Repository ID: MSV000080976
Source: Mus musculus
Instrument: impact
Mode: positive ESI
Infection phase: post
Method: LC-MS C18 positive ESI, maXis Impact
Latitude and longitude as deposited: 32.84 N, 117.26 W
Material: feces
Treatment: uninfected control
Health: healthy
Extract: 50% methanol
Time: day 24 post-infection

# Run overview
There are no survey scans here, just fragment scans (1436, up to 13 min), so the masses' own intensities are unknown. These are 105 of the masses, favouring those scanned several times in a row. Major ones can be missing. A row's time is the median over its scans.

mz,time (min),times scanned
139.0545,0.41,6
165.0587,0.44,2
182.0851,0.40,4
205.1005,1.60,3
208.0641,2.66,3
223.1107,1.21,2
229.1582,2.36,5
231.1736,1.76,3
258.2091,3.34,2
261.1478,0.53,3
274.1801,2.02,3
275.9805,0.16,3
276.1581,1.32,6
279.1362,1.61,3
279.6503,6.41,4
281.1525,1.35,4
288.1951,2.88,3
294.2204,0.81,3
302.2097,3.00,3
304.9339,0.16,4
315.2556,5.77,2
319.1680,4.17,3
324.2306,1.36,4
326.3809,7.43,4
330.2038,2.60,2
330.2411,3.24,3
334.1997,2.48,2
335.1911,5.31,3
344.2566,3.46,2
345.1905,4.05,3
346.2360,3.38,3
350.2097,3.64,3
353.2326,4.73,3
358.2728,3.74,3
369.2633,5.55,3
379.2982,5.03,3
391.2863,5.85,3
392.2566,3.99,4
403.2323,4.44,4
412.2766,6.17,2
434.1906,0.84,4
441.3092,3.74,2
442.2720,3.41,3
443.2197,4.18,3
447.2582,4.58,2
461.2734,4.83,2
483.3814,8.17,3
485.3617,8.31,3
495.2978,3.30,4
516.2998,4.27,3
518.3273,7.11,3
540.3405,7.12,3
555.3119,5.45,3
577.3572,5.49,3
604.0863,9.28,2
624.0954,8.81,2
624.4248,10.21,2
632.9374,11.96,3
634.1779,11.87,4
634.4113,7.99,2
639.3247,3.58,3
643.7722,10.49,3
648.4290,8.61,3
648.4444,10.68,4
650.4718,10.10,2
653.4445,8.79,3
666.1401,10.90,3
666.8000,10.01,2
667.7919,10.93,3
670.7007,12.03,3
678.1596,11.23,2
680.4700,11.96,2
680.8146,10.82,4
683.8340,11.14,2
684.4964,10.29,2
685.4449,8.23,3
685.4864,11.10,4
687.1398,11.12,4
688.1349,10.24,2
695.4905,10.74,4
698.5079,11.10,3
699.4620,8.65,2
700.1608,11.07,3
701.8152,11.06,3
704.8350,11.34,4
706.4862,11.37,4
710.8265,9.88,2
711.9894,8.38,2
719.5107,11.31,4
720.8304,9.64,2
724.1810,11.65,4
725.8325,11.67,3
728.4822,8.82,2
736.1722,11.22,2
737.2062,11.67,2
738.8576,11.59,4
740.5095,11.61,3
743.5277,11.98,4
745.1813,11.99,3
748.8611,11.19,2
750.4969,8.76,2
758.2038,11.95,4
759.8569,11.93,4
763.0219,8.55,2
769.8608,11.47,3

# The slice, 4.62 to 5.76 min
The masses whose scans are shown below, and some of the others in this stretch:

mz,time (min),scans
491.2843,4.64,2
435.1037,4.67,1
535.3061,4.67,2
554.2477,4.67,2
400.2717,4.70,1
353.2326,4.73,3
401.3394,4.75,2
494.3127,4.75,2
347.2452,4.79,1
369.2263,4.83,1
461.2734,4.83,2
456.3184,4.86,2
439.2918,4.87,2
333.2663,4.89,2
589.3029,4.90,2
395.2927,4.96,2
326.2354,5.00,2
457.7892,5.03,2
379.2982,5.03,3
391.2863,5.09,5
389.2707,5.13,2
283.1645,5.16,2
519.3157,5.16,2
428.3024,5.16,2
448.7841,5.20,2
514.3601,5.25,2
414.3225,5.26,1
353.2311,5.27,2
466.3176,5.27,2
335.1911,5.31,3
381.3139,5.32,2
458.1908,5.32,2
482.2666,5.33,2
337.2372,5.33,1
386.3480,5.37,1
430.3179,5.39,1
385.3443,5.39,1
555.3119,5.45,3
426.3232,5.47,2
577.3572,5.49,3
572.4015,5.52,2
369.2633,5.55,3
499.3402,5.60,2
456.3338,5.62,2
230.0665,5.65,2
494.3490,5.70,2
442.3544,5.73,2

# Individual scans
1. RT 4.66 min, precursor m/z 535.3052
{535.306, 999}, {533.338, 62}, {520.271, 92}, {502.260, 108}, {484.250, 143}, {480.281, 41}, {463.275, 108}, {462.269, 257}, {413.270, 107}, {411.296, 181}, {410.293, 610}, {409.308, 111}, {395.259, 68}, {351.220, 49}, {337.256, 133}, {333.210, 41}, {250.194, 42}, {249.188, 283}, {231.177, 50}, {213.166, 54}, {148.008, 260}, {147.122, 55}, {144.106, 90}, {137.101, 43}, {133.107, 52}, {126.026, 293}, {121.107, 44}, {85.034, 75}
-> Ion formula probably C25H47N2O8S+. Confidence 0.64.
Chance of each structure for C25H46N2O8S [M+H]+: C[N+](C)(C)CC(CC(=O)[O-])OC(=O)CCCCCCCC=CCCCCCC(=O)NCCS(=O)(=O)O (in silico), p=0.22 | other, p=0.78
Fragment ions: m/z 126.026 C5H6N2S+• | m/z 147.122 C8H19S+ | m/z 231.177 C16H23O+ | m/z 337.256 C24H33O+ | m/z 351.220 C20H31O5+ | m/z 409.308 C23H41N2O4+ | m/z 410.293 C23H40NO5+ | m/z 413.270 C18H41N2O6S+ | m/z 484.250 C25H40O7S+• | m/z 502.260 C25H42O8S+• | m/z 535.306 C25H47N2O8S+ precursor

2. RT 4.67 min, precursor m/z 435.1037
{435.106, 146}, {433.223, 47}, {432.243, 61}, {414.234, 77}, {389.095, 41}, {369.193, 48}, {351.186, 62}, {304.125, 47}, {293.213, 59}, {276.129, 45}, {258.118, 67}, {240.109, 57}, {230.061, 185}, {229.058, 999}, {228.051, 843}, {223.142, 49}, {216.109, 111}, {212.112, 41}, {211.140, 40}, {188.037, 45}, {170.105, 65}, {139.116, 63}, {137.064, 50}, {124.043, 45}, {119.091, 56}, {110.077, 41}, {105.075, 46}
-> Formula candidates: C18H24N2NaO5S2+ 0.21.

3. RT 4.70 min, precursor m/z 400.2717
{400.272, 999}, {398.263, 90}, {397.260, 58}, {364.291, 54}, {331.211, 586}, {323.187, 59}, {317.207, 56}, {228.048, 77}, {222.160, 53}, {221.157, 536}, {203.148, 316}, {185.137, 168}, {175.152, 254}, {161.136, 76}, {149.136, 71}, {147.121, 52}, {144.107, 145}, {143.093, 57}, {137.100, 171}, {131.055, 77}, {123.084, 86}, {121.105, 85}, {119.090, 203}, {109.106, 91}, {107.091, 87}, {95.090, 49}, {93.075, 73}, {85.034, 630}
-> Composition C21H38NO6+; not identified further. Much of the strong signal is not assigned to this ion.

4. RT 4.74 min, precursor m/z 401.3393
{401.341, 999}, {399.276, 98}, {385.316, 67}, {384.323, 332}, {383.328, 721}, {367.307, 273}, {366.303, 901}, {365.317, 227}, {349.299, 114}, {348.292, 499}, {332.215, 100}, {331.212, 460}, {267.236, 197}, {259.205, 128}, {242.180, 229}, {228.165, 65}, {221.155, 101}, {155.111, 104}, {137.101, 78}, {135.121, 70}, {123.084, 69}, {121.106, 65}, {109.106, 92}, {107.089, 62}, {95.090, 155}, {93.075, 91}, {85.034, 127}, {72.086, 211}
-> C22H45N2O4+; most likely C22H44N2O4 as [M+H]+. No structure assigned.

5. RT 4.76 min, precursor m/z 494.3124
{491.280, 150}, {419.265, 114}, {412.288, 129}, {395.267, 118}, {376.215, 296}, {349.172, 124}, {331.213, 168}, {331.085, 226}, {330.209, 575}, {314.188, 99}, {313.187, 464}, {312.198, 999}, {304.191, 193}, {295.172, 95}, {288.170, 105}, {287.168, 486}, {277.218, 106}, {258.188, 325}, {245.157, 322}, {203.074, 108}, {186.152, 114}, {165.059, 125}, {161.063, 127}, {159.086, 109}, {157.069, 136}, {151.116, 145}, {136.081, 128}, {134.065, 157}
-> Ion formula probably C27H44NO7+. This spectrum alone may not be enough to confirm it. Much of the strong signal is not assigned to this ion.

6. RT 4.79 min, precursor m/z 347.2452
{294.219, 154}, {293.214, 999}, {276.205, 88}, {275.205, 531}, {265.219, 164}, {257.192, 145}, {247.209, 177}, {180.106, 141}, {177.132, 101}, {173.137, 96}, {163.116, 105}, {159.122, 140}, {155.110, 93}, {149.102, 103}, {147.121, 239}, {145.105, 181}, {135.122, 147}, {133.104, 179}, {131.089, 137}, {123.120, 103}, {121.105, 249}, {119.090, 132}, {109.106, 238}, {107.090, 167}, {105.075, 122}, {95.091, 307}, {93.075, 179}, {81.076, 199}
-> Composition C18H35O6+; not identified further. A better scan would help confirm this. Much of the strong signal is not assigned to this ion.

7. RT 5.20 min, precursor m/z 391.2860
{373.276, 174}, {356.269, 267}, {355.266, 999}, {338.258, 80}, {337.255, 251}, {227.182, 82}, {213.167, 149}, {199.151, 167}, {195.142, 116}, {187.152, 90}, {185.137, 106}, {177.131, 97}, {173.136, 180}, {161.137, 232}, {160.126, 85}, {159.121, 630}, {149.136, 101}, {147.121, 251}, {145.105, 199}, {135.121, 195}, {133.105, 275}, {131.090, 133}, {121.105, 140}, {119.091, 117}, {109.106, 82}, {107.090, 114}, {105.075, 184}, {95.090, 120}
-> Composition C24H39O4+; not identified further. A better scan would help confirm this. Much of the strong signal is not assigned to this ion.

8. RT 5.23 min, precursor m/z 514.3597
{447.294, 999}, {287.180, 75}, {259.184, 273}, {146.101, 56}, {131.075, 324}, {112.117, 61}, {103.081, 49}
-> Ion formula probably C24H52NO10+. A better scan would help confirm this.

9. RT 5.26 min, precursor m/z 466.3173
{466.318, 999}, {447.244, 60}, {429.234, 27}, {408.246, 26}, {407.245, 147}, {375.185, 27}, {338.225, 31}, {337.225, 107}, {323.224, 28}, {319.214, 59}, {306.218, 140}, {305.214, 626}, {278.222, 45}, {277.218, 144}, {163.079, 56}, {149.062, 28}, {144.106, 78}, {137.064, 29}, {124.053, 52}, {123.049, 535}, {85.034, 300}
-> C26H44NO6+; most likely C26H43NO6 as [M+H]+. No structure assigned.

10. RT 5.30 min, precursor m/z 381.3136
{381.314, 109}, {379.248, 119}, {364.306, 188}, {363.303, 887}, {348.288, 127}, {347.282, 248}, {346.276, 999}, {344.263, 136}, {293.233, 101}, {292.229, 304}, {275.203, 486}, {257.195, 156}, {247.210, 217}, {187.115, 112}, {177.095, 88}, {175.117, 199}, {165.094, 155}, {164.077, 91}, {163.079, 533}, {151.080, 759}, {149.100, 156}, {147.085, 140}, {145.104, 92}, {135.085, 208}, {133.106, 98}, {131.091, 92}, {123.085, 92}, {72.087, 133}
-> Ion formula probably C22H41N2O3+. A better scan would help confirm this. Much of the strong signal is not assigned to this ion.

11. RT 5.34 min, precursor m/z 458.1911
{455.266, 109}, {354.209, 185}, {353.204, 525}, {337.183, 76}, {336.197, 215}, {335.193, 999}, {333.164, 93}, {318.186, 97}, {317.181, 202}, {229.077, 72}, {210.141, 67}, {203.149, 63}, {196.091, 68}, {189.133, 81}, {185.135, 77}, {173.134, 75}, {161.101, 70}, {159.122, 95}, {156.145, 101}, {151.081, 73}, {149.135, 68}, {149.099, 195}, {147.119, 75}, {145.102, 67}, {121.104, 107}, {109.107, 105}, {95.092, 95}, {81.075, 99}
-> No confident match or formula.

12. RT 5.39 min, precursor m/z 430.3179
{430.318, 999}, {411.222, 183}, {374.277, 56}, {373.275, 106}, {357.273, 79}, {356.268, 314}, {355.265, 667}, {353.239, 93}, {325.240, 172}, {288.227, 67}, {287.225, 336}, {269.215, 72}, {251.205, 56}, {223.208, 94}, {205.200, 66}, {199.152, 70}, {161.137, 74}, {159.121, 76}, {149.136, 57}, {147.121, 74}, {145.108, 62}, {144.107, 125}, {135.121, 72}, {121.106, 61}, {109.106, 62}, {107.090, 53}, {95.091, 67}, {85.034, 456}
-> Ion formula probably C23H44NO6+. Much of the strong signal is not assigned to this ion.

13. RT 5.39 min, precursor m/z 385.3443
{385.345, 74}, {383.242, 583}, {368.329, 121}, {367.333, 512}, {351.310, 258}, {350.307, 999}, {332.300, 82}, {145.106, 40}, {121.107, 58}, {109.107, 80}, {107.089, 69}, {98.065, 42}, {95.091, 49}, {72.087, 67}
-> C22H45N2O3+; most likely C22H44N2O3 as [M+H]+. No structure assigned. Confidence 0.71.
Fragment ions: m/z 350.307 C22H40NO2+ (H2O + NH3 lost) | m/z 367.333 C22H43N2O2+ (H2O lost) | m/z 385.345 C22H45N2O3+ precursor

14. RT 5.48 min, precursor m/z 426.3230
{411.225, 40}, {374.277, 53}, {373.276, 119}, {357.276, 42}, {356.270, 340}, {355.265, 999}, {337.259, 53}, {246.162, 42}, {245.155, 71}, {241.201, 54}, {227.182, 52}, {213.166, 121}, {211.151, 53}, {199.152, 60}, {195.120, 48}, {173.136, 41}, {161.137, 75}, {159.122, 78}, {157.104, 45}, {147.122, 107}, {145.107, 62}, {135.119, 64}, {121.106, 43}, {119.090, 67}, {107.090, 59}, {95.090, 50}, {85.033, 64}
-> [M+NH4]+ of C24H40O5; probably cholic acid, CC(CCC(=O)O)C1CCC2C3C(O)CC4CC(O)CCC4(C)C3CC(O)C12C or a near isomer. A better scan would help confirm this. Confidence 0.72.
Chance of each structure for C24H40O5 [M+NH4]+: cholic acid, CC(CCC(=O)O)C1CCC2C3C(O)CC4CC(O)CCC4(C)C3CC(O)C12C, p=0.10 | 1,3,12-Trihydroxycholan-24-oic acid, CC(CCC(=O)O)C1CCC2C3CCC4CC(O)CC(O)C4(C)C3CC(O)C12C, p=0.05 | CC(CCC(=O)O)C1CC(O)C2C3CCC4CC(O)CCC4(C)C3C(O)CC12C, p=0.03 | other, p=0.82
Fragment ions: m/z 213.166 C16H21+ | m/z 355.265 C24H35O2+ | m/z 373.276 C24H37O3+ (2 H2O + NH3 lost)

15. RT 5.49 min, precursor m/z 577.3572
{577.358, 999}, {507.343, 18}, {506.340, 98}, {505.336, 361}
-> Ion formula probably C27H54NaO11+. Another ion of the same compound would help confirm this. Confidence 0.71.
Fragment ions: m/z 505.336 C24H50NaO9+ (C3H4O2 lost) | m/z 577.358 C27H54NaO11+ precursor

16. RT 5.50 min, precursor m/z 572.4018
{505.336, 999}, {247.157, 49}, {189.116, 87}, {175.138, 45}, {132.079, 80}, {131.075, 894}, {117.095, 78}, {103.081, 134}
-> Composition C27H58NO11+; not identified further. A better scan would help confirm this.

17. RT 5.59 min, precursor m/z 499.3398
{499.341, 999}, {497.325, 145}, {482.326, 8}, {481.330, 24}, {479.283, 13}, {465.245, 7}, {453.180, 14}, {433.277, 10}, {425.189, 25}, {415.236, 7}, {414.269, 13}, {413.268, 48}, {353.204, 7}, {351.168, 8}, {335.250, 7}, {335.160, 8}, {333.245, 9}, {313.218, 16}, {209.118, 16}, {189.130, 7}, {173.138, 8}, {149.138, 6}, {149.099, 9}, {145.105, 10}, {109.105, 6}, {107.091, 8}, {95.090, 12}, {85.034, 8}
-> Ion formula probably C29H48NaO5+. A better scan would help confirm this.

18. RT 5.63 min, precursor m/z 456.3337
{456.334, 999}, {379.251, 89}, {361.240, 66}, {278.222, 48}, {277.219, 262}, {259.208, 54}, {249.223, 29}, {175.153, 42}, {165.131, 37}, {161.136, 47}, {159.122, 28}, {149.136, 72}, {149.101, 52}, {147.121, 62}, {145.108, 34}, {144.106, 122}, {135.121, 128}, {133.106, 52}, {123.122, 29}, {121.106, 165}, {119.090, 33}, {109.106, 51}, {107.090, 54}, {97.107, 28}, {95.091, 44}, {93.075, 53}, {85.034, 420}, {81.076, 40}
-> Ion formula probably C25H46NO6+.

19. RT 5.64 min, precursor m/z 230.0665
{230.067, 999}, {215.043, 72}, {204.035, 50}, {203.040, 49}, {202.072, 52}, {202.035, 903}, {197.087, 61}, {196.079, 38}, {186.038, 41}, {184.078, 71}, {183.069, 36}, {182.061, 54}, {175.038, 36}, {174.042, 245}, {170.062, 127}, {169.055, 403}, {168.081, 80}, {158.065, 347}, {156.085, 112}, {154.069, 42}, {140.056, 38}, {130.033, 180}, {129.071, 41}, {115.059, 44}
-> Mass differences fit C2H4 to 202.035.

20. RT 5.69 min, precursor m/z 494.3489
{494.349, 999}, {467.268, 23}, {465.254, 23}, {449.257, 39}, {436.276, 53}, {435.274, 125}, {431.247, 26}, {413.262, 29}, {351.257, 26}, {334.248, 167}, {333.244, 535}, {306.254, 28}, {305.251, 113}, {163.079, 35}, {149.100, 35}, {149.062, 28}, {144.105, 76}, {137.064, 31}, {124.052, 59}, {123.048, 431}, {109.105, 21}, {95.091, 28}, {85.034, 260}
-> Ion formula probably C28H48NO6+. A better scan would help confirm this.

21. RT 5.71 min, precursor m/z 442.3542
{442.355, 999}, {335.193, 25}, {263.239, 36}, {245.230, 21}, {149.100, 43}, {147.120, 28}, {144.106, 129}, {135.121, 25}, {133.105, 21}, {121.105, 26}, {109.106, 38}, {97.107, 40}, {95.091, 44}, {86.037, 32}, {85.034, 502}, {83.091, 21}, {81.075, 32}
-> Ion formula probably C25H48NO5+.

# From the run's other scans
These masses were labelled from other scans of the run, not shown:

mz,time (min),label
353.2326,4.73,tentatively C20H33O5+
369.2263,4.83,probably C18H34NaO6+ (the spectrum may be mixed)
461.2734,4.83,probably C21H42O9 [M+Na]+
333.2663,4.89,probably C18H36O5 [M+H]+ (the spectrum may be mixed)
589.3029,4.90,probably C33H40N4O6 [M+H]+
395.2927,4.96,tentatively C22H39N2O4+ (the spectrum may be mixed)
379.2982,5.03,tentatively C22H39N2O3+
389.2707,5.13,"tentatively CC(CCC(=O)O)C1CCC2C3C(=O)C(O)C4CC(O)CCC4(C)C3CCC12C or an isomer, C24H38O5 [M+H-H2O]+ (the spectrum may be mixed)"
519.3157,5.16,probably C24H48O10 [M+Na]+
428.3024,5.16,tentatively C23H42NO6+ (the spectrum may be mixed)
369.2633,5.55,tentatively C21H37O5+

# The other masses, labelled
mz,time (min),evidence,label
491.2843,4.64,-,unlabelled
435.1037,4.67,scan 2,unlabelled
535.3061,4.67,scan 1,tentatively C25H47N2O8S+
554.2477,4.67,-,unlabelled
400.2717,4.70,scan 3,probably C21H38NO6+ (the spectrum may be mixed)
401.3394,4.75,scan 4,probably C22H44N2O4 [M+H]+
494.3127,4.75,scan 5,tentatively C27H44NO7+ (the spectrum may be mixed)
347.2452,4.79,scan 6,probably C18H35O6+ (the spectrum may be mixed)
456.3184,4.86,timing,probably [M+NH4]+ of the molecule that gives 461.2734 (C21H42O9)
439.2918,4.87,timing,probably [M+H]+ of the molecule that gives 461.2734 (C21H42O9)
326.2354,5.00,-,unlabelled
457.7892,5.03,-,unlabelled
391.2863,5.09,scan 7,probably C24H39O4+ (the spectrum may be mixed)
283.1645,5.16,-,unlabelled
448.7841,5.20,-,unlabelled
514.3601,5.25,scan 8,tentatively C24H52NO10+
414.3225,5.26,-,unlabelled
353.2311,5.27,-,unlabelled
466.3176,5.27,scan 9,probably C26H43NO6 [M+H]+
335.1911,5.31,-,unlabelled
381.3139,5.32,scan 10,tentatively C22H41N2O3+ (the spectrum may be mixed)
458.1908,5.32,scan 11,unlabelled
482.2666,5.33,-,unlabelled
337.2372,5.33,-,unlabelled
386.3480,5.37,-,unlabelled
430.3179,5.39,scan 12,tentatively C23H44NO6+ (the spectrum may be mixed)
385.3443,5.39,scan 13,probably C22H44N2O3 [M+H]+
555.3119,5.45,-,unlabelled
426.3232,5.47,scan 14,"likely cholic acid or an isomer, C24H40O5 [M+NH4]+"
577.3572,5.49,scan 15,tentatively C27H54NaO11+
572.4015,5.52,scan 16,probably C27H58NO11+
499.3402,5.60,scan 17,tentatively C29H48NaO5+
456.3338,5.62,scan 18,tentatively C25H46NO6+
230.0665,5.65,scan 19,unlabelled
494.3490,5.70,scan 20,tentatively C28H48NO6+
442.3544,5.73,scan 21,tentatively C25H48NO5+

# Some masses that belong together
- At 4.83 min, 3 masses probably come from one molecule, C21H42O9: 461.2734 [M+Na]+, 439.2918 [M+H]+ and 456.3184 [M+NH4]+.